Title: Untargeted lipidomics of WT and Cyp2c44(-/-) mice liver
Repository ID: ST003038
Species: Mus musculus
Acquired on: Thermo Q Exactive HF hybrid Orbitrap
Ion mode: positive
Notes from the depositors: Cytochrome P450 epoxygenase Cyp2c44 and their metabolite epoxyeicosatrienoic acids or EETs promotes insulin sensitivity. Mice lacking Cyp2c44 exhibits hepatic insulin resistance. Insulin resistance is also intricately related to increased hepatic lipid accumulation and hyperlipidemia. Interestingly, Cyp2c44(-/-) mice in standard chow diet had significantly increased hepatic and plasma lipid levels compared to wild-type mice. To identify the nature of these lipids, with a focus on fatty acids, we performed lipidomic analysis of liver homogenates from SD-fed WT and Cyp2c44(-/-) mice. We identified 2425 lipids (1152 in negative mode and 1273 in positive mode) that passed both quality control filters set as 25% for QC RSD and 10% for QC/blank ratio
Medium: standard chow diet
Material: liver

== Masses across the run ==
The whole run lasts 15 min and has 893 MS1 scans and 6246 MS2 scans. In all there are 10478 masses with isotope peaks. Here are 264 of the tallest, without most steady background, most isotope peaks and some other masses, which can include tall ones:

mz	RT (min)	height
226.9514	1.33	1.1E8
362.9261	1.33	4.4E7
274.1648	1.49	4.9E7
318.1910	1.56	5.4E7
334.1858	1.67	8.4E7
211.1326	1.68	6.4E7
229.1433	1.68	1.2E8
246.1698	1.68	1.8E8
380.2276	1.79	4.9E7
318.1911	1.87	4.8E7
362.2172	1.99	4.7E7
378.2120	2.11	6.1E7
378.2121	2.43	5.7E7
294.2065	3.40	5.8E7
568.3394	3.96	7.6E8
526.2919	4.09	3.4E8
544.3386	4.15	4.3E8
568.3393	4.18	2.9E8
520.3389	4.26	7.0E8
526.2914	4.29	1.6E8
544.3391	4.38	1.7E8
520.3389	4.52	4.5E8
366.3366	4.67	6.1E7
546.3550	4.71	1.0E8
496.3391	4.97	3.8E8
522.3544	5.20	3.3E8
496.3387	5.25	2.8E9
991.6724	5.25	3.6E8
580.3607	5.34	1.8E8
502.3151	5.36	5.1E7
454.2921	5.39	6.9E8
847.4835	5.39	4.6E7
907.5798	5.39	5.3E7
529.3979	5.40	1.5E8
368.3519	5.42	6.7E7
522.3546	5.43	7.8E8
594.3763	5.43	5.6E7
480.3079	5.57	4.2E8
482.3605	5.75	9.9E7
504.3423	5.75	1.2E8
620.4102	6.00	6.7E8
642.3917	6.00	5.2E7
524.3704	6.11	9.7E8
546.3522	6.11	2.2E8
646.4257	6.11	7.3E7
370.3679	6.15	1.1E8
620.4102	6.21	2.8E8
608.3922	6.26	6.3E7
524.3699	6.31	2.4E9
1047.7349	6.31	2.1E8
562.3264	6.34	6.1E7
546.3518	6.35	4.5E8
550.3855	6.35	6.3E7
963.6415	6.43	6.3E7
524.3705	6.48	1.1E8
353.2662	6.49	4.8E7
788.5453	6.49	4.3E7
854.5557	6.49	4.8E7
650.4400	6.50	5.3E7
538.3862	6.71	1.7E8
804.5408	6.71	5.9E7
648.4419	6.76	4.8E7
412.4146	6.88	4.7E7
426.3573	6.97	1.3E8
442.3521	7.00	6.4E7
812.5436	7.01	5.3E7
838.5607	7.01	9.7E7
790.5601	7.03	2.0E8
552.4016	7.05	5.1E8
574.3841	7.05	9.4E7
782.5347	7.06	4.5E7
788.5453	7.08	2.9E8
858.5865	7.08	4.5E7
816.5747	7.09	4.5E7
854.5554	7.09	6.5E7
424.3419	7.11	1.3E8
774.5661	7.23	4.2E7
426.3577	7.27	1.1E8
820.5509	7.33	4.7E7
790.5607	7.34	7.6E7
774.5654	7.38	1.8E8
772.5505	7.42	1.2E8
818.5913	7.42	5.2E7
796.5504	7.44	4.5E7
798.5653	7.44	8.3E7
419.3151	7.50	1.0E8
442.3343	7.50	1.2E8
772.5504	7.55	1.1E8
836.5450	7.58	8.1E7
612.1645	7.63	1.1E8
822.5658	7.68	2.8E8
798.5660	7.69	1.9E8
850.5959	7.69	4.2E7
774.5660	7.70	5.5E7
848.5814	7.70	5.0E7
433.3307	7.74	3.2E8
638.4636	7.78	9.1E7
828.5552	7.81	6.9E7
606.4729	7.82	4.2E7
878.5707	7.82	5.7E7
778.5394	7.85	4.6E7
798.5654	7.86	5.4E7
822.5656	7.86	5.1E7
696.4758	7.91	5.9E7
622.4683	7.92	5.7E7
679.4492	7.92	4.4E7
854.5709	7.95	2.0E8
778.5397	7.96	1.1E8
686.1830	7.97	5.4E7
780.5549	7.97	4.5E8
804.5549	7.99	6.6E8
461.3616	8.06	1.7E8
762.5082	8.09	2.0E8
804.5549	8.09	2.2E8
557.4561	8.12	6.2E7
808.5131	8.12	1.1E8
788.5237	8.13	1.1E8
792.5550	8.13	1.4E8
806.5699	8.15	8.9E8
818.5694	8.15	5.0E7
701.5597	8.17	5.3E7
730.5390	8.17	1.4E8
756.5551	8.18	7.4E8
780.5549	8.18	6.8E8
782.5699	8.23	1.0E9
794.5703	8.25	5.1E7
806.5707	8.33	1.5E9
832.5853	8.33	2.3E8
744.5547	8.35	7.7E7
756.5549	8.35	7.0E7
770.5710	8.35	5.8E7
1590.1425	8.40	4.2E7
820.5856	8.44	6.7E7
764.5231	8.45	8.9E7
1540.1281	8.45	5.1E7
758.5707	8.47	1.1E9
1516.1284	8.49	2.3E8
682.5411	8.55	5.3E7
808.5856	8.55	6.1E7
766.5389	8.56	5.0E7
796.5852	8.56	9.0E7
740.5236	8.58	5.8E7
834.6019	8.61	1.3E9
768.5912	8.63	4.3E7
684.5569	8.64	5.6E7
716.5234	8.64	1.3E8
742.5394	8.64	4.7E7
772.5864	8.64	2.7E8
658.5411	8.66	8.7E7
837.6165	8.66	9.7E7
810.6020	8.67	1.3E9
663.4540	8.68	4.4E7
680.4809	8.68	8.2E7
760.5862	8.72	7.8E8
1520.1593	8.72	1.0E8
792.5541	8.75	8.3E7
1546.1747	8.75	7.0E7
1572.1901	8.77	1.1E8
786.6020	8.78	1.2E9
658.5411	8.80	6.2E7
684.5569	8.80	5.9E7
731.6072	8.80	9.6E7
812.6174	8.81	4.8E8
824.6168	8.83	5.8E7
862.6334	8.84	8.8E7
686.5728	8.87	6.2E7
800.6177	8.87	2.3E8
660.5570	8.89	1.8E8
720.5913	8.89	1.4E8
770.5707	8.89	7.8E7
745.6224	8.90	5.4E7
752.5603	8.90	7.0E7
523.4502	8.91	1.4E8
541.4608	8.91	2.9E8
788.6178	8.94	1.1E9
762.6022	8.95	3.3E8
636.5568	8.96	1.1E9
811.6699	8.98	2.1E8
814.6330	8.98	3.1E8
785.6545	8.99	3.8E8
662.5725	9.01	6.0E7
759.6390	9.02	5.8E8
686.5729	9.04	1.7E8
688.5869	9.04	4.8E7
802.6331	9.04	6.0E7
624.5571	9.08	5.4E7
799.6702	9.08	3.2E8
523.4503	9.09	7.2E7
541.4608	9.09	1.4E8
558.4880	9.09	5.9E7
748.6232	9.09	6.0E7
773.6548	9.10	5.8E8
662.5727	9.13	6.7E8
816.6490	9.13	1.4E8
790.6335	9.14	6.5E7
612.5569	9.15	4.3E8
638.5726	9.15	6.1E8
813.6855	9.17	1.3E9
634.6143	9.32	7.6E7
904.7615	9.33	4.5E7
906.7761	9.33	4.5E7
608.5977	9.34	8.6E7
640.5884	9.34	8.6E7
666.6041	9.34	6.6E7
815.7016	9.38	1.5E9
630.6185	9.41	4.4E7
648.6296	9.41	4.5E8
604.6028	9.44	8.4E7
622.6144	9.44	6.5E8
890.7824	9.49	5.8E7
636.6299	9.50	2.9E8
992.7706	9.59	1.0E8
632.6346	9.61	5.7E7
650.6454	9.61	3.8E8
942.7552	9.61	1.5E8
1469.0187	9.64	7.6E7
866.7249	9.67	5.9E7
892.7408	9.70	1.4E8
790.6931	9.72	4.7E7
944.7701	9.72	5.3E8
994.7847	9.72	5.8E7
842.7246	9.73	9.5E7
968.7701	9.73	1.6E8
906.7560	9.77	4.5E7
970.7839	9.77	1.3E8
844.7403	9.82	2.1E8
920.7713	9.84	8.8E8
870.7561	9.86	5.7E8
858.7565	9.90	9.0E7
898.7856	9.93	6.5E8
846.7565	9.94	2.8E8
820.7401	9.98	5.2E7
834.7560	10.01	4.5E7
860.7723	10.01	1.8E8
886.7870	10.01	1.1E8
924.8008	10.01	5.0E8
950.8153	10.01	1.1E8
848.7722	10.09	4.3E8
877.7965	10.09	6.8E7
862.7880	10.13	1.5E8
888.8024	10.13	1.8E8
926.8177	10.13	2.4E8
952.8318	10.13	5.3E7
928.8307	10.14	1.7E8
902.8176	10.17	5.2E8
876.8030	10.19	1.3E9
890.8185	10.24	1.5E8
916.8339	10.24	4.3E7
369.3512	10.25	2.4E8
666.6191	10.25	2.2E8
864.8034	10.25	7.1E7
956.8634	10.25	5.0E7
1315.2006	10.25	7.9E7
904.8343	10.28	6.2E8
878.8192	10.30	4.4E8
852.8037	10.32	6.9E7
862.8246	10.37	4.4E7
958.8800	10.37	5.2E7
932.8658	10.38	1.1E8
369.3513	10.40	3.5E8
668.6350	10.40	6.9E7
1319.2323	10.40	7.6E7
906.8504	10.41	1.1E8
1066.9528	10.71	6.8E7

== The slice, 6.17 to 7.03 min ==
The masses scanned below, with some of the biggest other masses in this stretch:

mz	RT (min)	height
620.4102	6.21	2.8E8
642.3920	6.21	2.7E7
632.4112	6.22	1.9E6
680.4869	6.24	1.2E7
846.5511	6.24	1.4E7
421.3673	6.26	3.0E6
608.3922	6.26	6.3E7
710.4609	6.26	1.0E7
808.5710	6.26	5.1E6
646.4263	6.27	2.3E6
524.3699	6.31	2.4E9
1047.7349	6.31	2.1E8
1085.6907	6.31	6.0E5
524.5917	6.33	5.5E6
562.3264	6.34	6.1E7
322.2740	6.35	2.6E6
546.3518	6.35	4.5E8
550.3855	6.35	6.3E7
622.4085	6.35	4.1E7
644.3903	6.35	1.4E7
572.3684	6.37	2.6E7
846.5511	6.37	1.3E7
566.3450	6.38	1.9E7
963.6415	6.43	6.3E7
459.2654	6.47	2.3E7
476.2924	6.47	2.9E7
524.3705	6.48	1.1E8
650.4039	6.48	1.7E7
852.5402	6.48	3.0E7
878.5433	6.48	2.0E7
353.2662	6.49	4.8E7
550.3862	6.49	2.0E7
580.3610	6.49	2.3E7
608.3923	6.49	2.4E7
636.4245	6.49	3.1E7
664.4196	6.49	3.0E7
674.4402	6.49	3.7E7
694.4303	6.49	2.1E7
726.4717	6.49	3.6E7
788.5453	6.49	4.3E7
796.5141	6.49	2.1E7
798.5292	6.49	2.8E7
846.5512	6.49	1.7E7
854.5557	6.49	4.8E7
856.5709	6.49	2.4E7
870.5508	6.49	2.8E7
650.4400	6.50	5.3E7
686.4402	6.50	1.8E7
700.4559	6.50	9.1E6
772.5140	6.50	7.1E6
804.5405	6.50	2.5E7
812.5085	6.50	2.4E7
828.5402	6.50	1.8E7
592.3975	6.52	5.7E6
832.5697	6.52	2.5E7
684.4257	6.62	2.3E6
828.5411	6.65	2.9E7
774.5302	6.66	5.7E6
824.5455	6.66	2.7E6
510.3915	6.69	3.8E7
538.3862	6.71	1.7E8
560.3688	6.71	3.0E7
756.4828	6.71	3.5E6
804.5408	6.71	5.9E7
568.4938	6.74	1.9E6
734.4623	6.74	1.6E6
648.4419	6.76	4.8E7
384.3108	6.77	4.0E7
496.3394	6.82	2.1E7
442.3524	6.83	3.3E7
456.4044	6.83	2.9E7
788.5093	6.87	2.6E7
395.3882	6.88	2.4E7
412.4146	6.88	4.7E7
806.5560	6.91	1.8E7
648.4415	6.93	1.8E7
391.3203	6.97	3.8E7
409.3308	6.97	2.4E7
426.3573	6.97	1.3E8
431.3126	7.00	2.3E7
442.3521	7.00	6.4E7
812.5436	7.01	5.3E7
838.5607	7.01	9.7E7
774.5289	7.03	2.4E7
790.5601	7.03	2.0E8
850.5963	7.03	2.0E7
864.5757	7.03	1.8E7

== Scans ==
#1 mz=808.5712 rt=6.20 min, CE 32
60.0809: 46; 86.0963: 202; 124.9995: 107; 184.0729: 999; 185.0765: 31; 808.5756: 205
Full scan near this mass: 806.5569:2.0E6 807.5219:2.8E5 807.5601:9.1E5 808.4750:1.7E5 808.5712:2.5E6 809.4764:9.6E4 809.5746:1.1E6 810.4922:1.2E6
[M+H]+ of C42H82NO11P; a weak lead is CCCCCCCCCCCCCCCC(=O)OCC(COP(=O)([O-])OCC[N+](C)(C)C)OC(=O)CCCCCCCC1OOC(CCCCCCCC)O1 or something close to it. Likely class: Glycerophospholipids.
Peak formulas, by exact mass: 60.0809 C3H10N+; 86.0963 C5H12N+; 124.9995 C2H6O4P+; 184.0729 C5H15NO4P+; 808.5756 C42H83NO11P+ (precursor)
Ranked candidates for C42H82NO11P [M+H]+: 0.33 CCCCCCCCCCCCCCCC(=O)OCC(COP(=O)([O-])OCC[N+](C)(C)C)OC(=O)CCCCCCCC1OOC(CCCCCCCC)O1; 0.67 not listed

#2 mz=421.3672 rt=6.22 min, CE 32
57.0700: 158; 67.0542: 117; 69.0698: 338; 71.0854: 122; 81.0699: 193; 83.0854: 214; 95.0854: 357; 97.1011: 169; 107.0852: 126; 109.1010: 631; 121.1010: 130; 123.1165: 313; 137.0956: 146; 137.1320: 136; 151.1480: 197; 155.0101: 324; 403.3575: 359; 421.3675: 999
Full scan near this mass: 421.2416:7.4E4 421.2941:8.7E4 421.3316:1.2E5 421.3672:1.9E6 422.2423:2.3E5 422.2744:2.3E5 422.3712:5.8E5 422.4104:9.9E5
Losses from the precursor: H2O to 403.3575. Fragments with one fitting formula: 151.1480 C11H19+, 137.1320 C10H17+, 109.1010 C8H13+, 107.0852 C8H11+, 97.1011 C7H13+, 95.0854 C7H11+, 83.0854 C6H11+, 81.0699 C6H9+, 71.0854 C5H11+, 69.0698 C5H9+, 67.0542 C5H7+, 57.0700 C4H9+. No confident formula. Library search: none.

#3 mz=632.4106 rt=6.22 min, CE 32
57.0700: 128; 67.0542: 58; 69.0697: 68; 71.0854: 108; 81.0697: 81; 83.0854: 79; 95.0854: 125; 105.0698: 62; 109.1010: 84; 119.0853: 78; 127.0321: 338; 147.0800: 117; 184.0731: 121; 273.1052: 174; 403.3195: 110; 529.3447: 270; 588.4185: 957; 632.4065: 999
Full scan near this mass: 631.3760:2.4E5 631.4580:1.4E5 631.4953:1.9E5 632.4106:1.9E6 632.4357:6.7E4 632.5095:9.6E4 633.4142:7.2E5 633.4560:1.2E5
Losses from the precursor: CO2 to 588.4185. Fragments with one fitting formula: 119.0853 C9H11+, 109.1010 C8H13+, 105.0698 C8H9+, 95.0854 C7H11+, 83.0854 C6H11+, 81.0697 C6H9+, 71.0854 C5H11+, 69.0697 C5H9+, 67.0542 C5H7+, 57.0700 C4H9+. No confident formula. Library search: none.

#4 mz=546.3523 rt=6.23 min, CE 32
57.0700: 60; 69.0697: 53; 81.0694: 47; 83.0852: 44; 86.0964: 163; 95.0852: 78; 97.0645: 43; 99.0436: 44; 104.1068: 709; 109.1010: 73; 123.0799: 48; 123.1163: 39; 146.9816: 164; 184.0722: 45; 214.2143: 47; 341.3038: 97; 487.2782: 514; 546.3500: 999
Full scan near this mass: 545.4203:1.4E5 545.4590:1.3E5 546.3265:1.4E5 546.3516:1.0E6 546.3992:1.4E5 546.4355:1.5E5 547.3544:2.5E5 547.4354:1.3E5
C26H54NO7P, [M+Na]+: LPC 18:0 or an isomer (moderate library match). (lysophosphatidylcholine).
Peak formulas, by exact mass: 81.0694 C6H9+; 86.0964 C5H12N+; 95.0852 C7H11+; 104.1068 C5H14NO+; 109.1010 C8H13+; 146.9816 C2H5NaO4P+; 341.3038 C21H41O3+; 487.2782 C23H45NaO7P+ (loss of C3H9N); 546.3500 C26H54NNaO7P+ (precursor)

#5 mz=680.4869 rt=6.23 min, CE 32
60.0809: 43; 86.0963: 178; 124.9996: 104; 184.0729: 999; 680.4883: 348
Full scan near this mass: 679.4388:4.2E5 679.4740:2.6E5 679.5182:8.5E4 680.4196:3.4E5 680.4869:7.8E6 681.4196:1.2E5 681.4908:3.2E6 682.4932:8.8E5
Ion formula probably C35H71NO9P+. Likely class: Glycerophospholipids.
Peak formulas, by exact mass: 60.0809 C3H10N+; 86.0963 C5H12N+; 124.9996 C2H6O4P+; 184.0729 C5H15NO4P+; 680.4883 C35H71NO9P+ (precursor)

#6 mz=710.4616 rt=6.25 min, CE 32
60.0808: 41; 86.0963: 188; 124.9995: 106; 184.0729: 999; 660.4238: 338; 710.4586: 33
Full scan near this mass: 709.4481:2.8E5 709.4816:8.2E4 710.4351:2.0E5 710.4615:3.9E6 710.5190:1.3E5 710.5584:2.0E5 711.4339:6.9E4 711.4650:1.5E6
Ion formula probably C35H69NO11P+. Another ion of the same compound would help confirm this.
Peak formulas, by exact mass: 60.0808 C3H10N+; 86.0963 C5H12N+; 124.9995 C2H6O4P+; 184.0729 C5H15NO4P+; 660.4238 C34H63NO9P+; 710.4586 C35H69NO11P+ (precursor)

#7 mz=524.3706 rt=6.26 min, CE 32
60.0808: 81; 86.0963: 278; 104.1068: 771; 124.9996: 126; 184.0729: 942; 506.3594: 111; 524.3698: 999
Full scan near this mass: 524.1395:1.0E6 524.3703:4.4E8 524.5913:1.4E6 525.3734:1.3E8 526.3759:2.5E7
Level 3: LPC 18:0 | C26H54NO7P | [M+H]+. The spectrum gives chain length, not branching or attachment site.
Peak formulas, by exact mass: 60.0808 C3H10N+; 86.0963 C5H12N+; 104.1068 C5H14NO+; 124.9996 C2H6O4P+; 184.0729 C5H15NO4P+; 506.3594 C26H53NO6P+ (loss of H2O); 524.3698 C26H55NO7P+ (precursor)

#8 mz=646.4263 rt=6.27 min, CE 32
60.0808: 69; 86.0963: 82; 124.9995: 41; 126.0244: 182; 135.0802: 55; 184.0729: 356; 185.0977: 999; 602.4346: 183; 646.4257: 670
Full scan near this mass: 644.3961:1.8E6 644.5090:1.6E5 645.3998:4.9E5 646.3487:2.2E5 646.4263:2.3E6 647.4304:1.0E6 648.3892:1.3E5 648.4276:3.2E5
Losses from the precursor: CO2 to 602.4346. Fragments with one fitting formula: 86.0963 C5H12N+, 60.0808 C3H10N+. No confident formula. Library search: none.

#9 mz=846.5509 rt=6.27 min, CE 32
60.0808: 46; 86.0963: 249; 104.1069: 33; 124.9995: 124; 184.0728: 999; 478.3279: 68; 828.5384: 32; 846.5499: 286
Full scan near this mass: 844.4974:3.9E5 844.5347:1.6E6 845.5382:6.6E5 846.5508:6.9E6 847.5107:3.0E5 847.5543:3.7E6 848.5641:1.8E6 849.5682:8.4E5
A weak lead: PC 36:4;O4, C44H80NO12P, [M+H]+.
Peak formulas, by exact mass: 60.0808 C3H10N+; 86.0963 C5H12N+; 124.9995 C2H6O4P+; 184.0728 C5H15NO4P+; 478.3279 C24H49NO6P+; 846.5499 C44H81NO12P+ (precursor)

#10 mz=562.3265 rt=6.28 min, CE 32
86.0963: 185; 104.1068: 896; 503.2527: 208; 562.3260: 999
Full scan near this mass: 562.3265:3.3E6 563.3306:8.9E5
Appears at about the same time as scan 4, and together they fit one molecule, C26H54NO7P, as [M+Na]+ there and [M+K]+ here. A weak lead: LPC 18:0, C26H54NO7P, [M+K]+.
Peak formulas, by exact mass: 86.0963 C5H12N+; 104.1068 C5H14NO+; 503.2527 C23H45KO7P+ (loss of C3H9N); 562.3260 C26H54KNO7P+ (precursor)

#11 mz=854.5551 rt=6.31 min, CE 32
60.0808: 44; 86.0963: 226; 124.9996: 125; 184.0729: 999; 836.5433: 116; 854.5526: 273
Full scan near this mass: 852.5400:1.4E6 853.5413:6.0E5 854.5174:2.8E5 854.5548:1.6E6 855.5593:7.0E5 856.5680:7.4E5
A weak lead: PC 38:6;O3, C46H80NO11P, [M+H]+.
Peak formulas, by exact mass: 60.0808 C3H10N+; 86.0963 C5H12N+; 124.9996 C2H6O4P+; 184.0729 C5H15NO4P+; 836.5433 C46H79NO10P+ (loss of H2O); 854.5526 C46H81NO11P+ (precursor)

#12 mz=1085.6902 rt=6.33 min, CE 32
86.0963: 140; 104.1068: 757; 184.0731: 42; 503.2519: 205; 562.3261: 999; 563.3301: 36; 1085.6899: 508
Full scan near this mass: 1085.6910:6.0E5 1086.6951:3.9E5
Appears at about the same time as scan 7, and the two masses fit one molecule, C26H54NO7P, as [M+H]+ there and [2M+K]+ here. The ion is then C52H108KN2O14P2+.
Peak formulas, by exact mass: 86.0963 C5H12N+; 104.1068 C5H14NO+; 1085.6899 C52H108KN2O14P2+ (precursor)

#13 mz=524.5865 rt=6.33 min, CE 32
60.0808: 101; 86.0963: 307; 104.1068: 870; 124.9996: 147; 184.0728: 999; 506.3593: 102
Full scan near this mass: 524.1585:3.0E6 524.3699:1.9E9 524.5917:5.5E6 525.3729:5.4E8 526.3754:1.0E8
Fragments with one fitting formula: 104.1068 C5H14NO+, 86.0963 C5H12N+, 60.0808 C3H10N+. No confident formula. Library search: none. The spectrum may be mixed.

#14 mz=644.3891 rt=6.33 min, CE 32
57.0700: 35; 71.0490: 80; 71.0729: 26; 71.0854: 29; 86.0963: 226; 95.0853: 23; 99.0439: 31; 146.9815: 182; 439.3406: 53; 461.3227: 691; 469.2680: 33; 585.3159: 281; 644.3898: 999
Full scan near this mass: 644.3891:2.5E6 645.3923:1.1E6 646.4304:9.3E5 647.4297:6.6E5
Ion formula C31H60NNaO9P+; adduct and structure open. Likely class: Glycerophospholipids.
Peak formulas, by exact mass: 57.0700 C4H9+; 71.0490 C4H7O+; 71.0854 C5H11+; 86.0963 C5H12N+; 99.0439 C5H7O2+; 146.9815 C2H5NaO4P+; 469.2680 C23H43NaO6P+; 585.3159 C28H51NaO9P+ (loss of C3H9N); 644.3898 C31H60NNaO9P+ (precursor)

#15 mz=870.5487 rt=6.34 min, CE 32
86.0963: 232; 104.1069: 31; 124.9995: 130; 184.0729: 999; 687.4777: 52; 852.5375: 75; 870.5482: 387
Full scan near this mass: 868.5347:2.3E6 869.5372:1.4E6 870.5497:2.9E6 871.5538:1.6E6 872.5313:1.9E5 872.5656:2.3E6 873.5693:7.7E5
Ion formula probably C46H81NO12P+. Likely class: Glycerophospholipids.
Peak formulas, by exact mass: 86.0963 C5H12N+; 124.9995 C2H6O4P+; 184.0729 C5H15NO4P+; 852.5375 C46H79NO11P+ (loss of H2O); 870.5482 C46H81NO12P+ (precursor)
Ranked candidates: 0.15 CCCCCC(O)C=CC1C(=O)CC(O)C1CCCCCCC(=O)OC(COC(=O)CCCCCCCCc1oc(CCC)c(C)c1C)COP(=O)(O)OCC[N+](C)(C)C as [M+H]+; 0.08 CCCCCC(O)C=CC1C(=O)CC(O)C1CCCCCCC(=O)OCC(COP(=O)(O)OCC[N+](C)(C)C)OC(=O)CCCCCCCCc1oc(CCC)c(C)c1C as [M+H]+; 0.03 CCC=CCC(C=CC1C2CC(OO2)C1CC=CCCCC(=O)OC(COC(=O)CCCCCCCC=CCCCCCCCC)COP(=O)([O-])OCC[N+](C)(C)C)OO as [M+H]+; 0.74 not listed

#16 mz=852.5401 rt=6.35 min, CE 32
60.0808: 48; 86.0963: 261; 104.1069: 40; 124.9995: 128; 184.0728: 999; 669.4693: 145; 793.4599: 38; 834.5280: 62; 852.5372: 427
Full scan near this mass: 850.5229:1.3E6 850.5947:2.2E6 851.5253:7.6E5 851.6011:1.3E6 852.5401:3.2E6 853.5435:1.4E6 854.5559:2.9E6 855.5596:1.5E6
Ion formula probably C46H79NO11P+. Another ion of the same compound would help confirm this.
Peak formulas, by exact mass: 60.0808 C3H10N+; 86.0963 C5H12N+; 124.9995 C2H6O4P+; 184.0728 C5H15NO4P+; 834.5280 C46H77NO10P+ (loss of H2O); 852.5372 C46H79NO11P+ (precursor)

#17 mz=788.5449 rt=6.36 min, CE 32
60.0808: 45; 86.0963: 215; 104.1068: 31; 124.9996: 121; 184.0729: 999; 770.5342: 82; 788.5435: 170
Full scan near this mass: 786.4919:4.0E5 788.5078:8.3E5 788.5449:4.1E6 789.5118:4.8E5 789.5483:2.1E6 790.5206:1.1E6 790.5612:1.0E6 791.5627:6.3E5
Likely the lipid PS 36:2 (C42H78NO10P, [M+H]+).
Peak formulas, by exact mass: 60.0808 C3H10N+; 86.0963 C5H12N+; 124.9996 C2H6O4P+; 184.0729 C5H15NO4P+; 770.5342 C42H77NO9P+ (loss of H2O); 788.5435 C42H79NO10P+ (precursor)

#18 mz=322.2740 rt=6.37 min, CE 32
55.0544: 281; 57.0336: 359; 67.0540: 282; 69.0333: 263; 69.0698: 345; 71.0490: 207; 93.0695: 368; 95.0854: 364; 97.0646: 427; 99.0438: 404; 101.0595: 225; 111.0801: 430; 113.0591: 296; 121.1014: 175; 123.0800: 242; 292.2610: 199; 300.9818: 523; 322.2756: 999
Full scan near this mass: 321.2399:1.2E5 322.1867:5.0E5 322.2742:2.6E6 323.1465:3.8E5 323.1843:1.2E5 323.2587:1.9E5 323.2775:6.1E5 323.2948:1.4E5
Ion formula C20H36NO2+; adduct and structure open. A better scan would help confirm this.
Peak formulas, by exact mass: 55.0544 C4H7+; 57.0336 C3H5O+; 67.0540 C5H7+; 69.0333 C4H5O+; 69.0698 C5H9+; 71.0490 C4H7O+; 93.0695 C7H9+; 95.0854 C7H11+; 97.0646 C6H9O+; 99.0438 C5H7O2+; 101.0595 C5H9O2+; 111.0801 C7H11O+; 113.0591 C6H9O2+; 292.2610 C19H34NO+ (loss of CH2O); 322.2756 C20H36NO2+ (precursor)

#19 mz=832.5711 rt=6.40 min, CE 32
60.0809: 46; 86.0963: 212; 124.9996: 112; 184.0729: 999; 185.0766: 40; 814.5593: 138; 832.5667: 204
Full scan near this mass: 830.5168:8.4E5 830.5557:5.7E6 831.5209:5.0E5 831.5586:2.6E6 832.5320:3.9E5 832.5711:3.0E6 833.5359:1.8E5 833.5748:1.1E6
Likely formula C44H82NO11P ([M+H]+, ion C44H83NO11P+). Likely class: Glycerophospholipids.
Peak formulas, by exact mass: 60.0809 C3H10N+; 86.0963 C5H12N+; 124.9996 C2H6O4P+; 184.0729 C5H15NO4P+; 814.5593 C44H81NO10P+ (loss of H2O); 832.5667 C44H83NO11P+ (precursor)
Ranked candidates for C44H82NO11P [M+H]+: 0.11 p-isopgf2-pc, CCCCCCCCCCCCCCCC(=O)OCC(COP(=O)([O-])OCC[N+](C)(C)C)OC(=O)CCCC=CCC1C(O)CC(O)C1C=CC(O)CCCCC; 0.03 CCCCCCCCCCCCCCCC(=O)OC(COC(=O)CCCCCCC1C(O)CC(=O)C1C=CC(O)CCCCC)COP(=O)([O-])OCC[N+](C)(C)C; 0.86 not listed

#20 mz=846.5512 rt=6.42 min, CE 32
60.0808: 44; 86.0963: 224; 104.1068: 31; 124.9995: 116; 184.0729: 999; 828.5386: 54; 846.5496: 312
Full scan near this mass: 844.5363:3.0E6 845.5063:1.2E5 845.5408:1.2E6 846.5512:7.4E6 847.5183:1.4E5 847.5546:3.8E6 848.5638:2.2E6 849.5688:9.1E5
A weak lead: PC 36:4;O4, C44H80NO12P, [M+H]+.
Peak formulas, by exact mass: 60.0808 C3H10N+; 86.0963 C5H12N+; 124.9995 C2H6O4P+; 184.0729 C5H15NO4P+; 828.5386 C44H79NO11P+ (loss of H2O); 846.5496 C44H81NO12P+ (precursor)

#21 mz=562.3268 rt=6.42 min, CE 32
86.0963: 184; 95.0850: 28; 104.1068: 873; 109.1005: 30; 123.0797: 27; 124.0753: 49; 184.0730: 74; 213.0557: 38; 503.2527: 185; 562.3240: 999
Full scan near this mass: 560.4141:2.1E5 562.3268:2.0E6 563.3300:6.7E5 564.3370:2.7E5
Elutes with scan 4, and together they fit one molecule, C26H54NO7P, as [M+Na]+ there and [M+K]+ here. A weak lead: LPC 18:0, C26H54NO7P, [M+K]+.
Peak formulas, by exact mass: 86.0963 C5H12N+; 104.1068 C5H14NO+; 124.0753 C7H10NO+; 503.2527 C23H45KO7P+ (loss of C3H9N); 562.3240 C26H54KNO7P+ (precursor)

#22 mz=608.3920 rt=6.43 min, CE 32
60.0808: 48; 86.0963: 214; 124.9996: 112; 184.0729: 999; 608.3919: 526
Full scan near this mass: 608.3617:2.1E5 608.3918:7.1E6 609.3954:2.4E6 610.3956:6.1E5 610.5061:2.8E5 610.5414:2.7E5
A weak lead: PC 22:1;O, C30H58NO9P, [M+H]+.
Peak formulas, by exact mass: 60.0808 C3H10N+; 86.0963 C5H12N+; 124.9996 C2H6O4P+; 184.0729 C5H15NO4P+; 608.3919 C30H59NO9P+ (precursor)

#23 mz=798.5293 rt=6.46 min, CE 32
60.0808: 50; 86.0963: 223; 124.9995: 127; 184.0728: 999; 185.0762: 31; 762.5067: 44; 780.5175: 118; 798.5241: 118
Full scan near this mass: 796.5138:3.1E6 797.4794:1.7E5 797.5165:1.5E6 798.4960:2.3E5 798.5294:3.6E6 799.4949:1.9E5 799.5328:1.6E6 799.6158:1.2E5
Losses from the precursor: H2O to 780.5175. Fragments with one fitting formula: 86.0963 C5H12N+. No confident formula. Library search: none.

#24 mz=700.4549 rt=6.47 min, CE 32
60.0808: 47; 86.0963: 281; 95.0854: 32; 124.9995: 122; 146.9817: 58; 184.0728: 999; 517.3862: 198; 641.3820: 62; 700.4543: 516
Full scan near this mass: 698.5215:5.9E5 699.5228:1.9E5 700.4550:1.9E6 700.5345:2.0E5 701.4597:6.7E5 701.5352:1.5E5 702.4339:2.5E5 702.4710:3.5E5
Ion formula C35H68NNaO9P+; adduct and structure open. Likely class: Glycerophospholipids. A better scan would help confirm this.
Peak formulas, by exact mass: 60.0808 C3H10N+; 86.0963 C5H12N+; 146.9817 C2H5NaO4P+; 641.3820 C32H59NaO9P+ (loss of C3H9N); 700.4543 C35H68NNaO9P+ (precursor)

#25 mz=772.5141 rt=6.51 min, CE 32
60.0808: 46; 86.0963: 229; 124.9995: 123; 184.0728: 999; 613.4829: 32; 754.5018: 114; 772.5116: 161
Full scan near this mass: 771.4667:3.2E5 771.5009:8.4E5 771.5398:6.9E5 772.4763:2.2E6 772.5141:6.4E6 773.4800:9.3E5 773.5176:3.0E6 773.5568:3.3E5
Ion formula probably C41H75NO10P+. Likely class: Glycerophospholipids.
Peak formulas, by exact mass: 60.0808 C3H10N+; 86.0963 C5H12N+; 124.9995 C2H6O4P+; 184.0728 C5H15NO4P+; 754.5018 C41H73NO9P+ (loss of H2O); 772.5116 C41H75NO10P+ (precursor)

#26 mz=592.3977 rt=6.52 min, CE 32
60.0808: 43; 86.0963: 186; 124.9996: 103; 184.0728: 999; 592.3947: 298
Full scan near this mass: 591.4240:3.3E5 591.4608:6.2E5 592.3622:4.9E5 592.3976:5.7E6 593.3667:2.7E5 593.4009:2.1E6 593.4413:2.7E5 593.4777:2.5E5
Likely the lipid PC 22:1 (C30H58NO8P, [M+H]+).
Peak formulas, by exact mass: 60.0808 C3H10N+; 86.0963 C5H12N+; 124.9996 C2H6O4P+; 184.0728 C5H15NO4P+; 592.3947 C30H59NO8P+ (precursor)

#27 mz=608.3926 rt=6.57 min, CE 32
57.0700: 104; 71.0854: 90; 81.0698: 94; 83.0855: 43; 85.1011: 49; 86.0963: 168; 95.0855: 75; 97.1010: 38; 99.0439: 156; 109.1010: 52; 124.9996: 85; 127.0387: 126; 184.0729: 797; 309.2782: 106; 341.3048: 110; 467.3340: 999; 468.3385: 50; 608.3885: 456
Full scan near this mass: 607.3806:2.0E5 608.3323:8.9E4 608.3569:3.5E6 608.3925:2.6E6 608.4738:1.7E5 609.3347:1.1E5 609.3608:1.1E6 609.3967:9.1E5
Ion formula probably C30H59NO9P+. The spectrum may be mixed.
Peak formulas, by exact mass: 57.0700 C4H9+; 71.0854 C5H11+; 81.0698 C6H9+; 83.0855 C6H11+; 85.1011 C6H13+; 86.0963 C5H12N+; 95.0855 C7H11+; 99.0439 C5H7O2+; 109.1010 C8H13+; 124.9996 C2H6O4P+; 127.0387 C6H7O3+; 184.0729 C5H15NO4P+; 309.2782 C20H37O2+; 341.3048 C21H41O3+; 467.3340 C27H47O6+; 608.3885 C30H59NO9P+ (precursor)

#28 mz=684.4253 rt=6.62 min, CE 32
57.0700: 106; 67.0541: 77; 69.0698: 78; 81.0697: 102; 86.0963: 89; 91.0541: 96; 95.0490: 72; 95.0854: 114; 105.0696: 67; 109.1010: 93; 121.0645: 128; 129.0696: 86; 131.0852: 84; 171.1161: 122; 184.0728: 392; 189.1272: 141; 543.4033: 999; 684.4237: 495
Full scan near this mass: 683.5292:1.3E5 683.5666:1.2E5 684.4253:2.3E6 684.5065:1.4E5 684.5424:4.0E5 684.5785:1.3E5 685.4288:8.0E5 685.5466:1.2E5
Losses from the precursor: C2H8NO4P to 543.4033. Fragments with one fitting formula: 171.1161 C13H15+, 131.0852 C10H11+, 129.0696 C10H9+, 109.1010 C8H13+, 105.0696 C8H9+, 95.0854 C7H11+, 91.0541 C7H7+, 86.0963 C5H12N+, 81.0697 C6H9+, 69.0698 C5H9+, 67.0541 C5H7+, 57.0700 C4H9+. No confident formula. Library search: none.

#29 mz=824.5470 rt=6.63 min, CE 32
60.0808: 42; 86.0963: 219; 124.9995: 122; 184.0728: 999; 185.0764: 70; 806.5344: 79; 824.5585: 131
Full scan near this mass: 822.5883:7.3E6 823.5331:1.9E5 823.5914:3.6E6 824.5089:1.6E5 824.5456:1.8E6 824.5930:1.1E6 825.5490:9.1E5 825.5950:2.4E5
Ion formula probably C45H79NO10P+.
Peak formulas, by exact mass: 60.0808 C3H10N+; 86.0963 C5H12N+; 124.9995 C2H6O4P+; 184.0728 C5H15NO4P+; 806.5344 C45H77NO9P+ (loss of H2O)

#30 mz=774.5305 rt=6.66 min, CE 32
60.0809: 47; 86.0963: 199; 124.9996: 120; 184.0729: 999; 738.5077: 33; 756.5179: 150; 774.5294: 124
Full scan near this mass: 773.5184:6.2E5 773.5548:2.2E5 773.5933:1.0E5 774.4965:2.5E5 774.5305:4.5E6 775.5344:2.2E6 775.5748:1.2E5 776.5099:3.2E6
Losses from the precursor: H2O to 756.5179. Fragments with one fitting formula: 86.0963 C5H12N+. No confident formula. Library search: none.

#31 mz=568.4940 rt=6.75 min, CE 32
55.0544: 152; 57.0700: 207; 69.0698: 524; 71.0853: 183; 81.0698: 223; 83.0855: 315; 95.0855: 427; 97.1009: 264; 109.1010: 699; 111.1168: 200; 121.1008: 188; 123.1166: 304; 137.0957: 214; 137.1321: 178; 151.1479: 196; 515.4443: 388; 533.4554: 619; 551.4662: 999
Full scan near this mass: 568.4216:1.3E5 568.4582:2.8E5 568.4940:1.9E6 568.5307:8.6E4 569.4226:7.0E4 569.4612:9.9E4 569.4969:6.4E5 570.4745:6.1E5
Likely formula C34H62O5 ([M+NH4]+, ion C34H66NO5+).
Peak formulas, by exact mass: 55.0544 C4H7+; 57.0700 C4H9+; 69.0698 C5H9+; 71.0853 C5H11+; 81.0698 C6H9+; 83.0855 C6H11+; 95.0855 C7H11+; 97.1009 C7H13+; 109.1010 C8H13+; 111.1168 C8H15+; 137.0957 C9H13O+; 137.1321 C10H17+; 151.1479 C11H19+; 515.4443 C34H59O3+ (loss of 2 H2O + NH3); 533.4554 C34H61O4+ (loss of H2O + NH3); 551.4662 C34H63O5+ (loss of NH3)

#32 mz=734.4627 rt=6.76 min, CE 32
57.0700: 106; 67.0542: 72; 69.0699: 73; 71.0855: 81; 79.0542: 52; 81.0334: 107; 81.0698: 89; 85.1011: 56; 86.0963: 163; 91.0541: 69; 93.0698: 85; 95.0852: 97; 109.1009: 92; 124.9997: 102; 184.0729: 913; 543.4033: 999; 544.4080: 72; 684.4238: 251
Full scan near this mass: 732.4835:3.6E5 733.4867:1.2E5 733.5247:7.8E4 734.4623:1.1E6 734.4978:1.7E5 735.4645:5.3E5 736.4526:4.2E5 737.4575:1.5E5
Fragments with one fitting formula: 109.1009 C8H13+, 95.0852 C7H11+, 93.0698 C7H9+, 91.0541 C7H7+, 86.0963 C5H12N+, 85.1011 C6H13+, 81.0698 C6H9+, 79.0542 C6H7+, 71.0855 C5H11+, 69.0699 C5H9+, 67.0542 C5H7+, 57.0700 C4H9+. Tentative formulas, best first: C37H69NO11P+ 0.40; C44H64NO8+ 0.11. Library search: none.

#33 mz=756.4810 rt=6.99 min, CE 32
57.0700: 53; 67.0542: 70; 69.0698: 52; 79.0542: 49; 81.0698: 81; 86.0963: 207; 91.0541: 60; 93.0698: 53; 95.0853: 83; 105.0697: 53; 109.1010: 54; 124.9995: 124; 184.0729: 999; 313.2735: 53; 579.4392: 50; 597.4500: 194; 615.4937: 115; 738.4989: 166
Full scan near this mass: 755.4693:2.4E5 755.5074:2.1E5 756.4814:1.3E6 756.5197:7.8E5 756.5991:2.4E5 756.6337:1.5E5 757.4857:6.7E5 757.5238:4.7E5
Fragments with one fitting formula: 109.1010 C8H13+, 105.0697 C8H9+, 95.0853 C7H11+, 93.0698 C7H9+, 91.0541 C7H7+, 86.0963 C5H12N+, 81.0698 C6H9+, 69.0698 C5H9+, 67.0542 C5H7+, 57.0700 C4H9+. Tentative formulas, best first: C40H71NO10P+ 0.29. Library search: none.

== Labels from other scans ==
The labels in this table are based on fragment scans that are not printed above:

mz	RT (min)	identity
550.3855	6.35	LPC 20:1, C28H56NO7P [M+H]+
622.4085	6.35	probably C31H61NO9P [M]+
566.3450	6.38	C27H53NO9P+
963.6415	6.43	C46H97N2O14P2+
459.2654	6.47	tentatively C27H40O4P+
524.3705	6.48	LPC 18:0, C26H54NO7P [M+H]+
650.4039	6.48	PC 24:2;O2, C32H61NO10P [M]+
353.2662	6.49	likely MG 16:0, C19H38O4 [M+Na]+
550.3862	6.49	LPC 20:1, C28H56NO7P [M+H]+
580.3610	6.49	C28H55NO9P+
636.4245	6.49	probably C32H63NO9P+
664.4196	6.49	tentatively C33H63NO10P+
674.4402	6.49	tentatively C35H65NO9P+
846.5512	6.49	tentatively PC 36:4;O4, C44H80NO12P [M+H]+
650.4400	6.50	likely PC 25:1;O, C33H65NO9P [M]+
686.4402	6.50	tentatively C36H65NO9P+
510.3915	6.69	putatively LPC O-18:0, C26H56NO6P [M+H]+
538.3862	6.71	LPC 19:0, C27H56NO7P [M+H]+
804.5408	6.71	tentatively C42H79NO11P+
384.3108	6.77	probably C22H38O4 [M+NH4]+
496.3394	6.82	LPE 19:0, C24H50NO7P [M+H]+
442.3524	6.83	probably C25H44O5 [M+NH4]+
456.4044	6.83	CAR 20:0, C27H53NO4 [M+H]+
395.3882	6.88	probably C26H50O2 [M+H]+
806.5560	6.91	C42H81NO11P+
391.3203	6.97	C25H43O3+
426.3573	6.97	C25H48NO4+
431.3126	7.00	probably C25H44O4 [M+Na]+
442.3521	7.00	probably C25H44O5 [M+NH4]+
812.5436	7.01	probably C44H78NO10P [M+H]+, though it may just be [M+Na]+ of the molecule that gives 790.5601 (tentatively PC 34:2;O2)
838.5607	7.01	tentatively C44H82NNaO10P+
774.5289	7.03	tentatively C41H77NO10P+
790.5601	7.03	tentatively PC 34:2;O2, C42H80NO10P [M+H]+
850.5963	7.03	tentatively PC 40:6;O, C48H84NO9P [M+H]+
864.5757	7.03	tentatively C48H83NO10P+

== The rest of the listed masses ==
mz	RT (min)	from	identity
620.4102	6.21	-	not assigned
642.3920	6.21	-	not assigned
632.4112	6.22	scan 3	not assigned
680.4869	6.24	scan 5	tentatively C35H71NO9P+
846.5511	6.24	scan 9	tentatively PC 36:4;O4, C44H80NO12P [M+H]+
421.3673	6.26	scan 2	not assigned
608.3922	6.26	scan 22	tentatively PC 22:1;O, C30H58NO9P [M+H]+
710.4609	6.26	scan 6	tentatively C35H69NO11P+
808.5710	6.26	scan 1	tentatively CCCCCCCCCCCCCCCC(=O)OCC(COP(=O)([O-])OCC[N+](C)(C)C)OC(=O)CCCCCCCC1OOC(CCCCCCCC)O1 or an isomer, C42H82NO11P [M+H]+
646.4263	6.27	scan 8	not assigned
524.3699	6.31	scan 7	LPC 18:0, C26H54NO7P [M+H]+
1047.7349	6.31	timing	probably [2M+H]+ of the molecule that gives 524.3699 (LPC 18:0)
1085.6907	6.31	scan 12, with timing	probably [2M+K]+ of the molecule that gives 524.3699 (LPC 18:0)
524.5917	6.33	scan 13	not assigned
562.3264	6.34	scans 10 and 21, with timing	probably [M+K]+ of the molecule that gives 546.3518 (tentatively LPC 18:0 or an isomer)
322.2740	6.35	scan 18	probably C20H36NO2+
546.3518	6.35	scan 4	tentatively LPC 18:0 or an isomer, C26H54NO7P [M+Na]+
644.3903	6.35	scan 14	C31H60NNaO9P+
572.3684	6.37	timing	probably [M+Na]+ of the molecule that gives 550.3855 (LPC 20:1)
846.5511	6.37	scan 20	tentatively PC 36:4;O4, C44H80NO12P [M+H]+
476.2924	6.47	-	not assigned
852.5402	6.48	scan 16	tentatively C46H79NO11P+
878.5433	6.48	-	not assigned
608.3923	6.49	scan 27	tentatively C30H59NO9P+ (the spectrum may be mixed)
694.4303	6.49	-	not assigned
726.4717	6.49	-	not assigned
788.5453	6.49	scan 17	likely PS 36:2, C42H78NO10P [M+H]+
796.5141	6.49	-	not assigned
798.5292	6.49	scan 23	not assigned
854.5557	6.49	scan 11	tentatively PC 38:6;O3, C46H80NO11P [M+H]+
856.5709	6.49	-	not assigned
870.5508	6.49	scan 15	tentatively C46H81NO12P+
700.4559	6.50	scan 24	probably C35H68NNaO9P+
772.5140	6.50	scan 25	tentatively C41H75NO10P+
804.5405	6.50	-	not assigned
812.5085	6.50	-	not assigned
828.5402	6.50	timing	probably [M+H-H2O]+ of the molecule that gives 846.5512 (tentatively PC 36:4;O4)
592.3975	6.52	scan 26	likely PC 22:1, C30H58NO8P [M+H]+
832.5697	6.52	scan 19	probably C44H82NO11P [M+H]+
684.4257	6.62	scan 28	not assigned
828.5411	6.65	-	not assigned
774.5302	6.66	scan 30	not assigned
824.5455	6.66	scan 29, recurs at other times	tentatively C45H79NO10P+ (perhaps background, or a peak's tail)
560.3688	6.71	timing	probably [M+Na]+ of the molecule that gives 538.3862 (LPC 19:0)
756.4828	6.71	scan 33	not assigned
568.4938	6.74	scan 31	probably C34H62O5 [M+NH4]+
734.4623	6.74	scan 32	not assigned
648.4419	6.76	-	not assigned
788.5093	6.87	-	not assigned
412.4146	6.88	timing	probably [M+NH4]+ of the molecule that gives 395.3882 (C26H50O2)
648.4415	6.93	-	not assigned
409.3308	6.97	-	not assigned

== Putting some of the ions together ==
- At 6.31 min, 3 masses probably come from one molecule, LPC 18:0 (C26H54NO7P): 524.3699 [M+H]+, 1047.7349 [2M+H]+ and 1085.6907 [2M+K]+.
- At 6.35 min, 2 masses probably come from one molecule, LPC 20:1 (C28H56NO7P): 550.3855 [M+H]+ and 572.3684 [M+Na]+.
- At 6.35 min, 2 masses probably come from one molecule, tentatively LPC 18:0 or an isomer (C26H54NO7P): 546.3518 [M+Na]+ and 562.3264 [M+K]+.
- At 6.49 min, 2 masses probably come from one molecule, tentatively PC 36:4;O4 (C44H80NO12P): 846.5512 [M+H]+ and 828.5402 [M+H-H2O]+.
- At 6.71 min, 2 masses probably come from one molecule, LPC 19:0 (C27H56NO7P): 538.3862 [M+H]+ and 560.3688 [M+Na]+.
- At 6.88 min, 2 masses probably come from one molecule, C26H50O2: 395.3882 [M+H]+ and 412.4146 [M+NH4]+.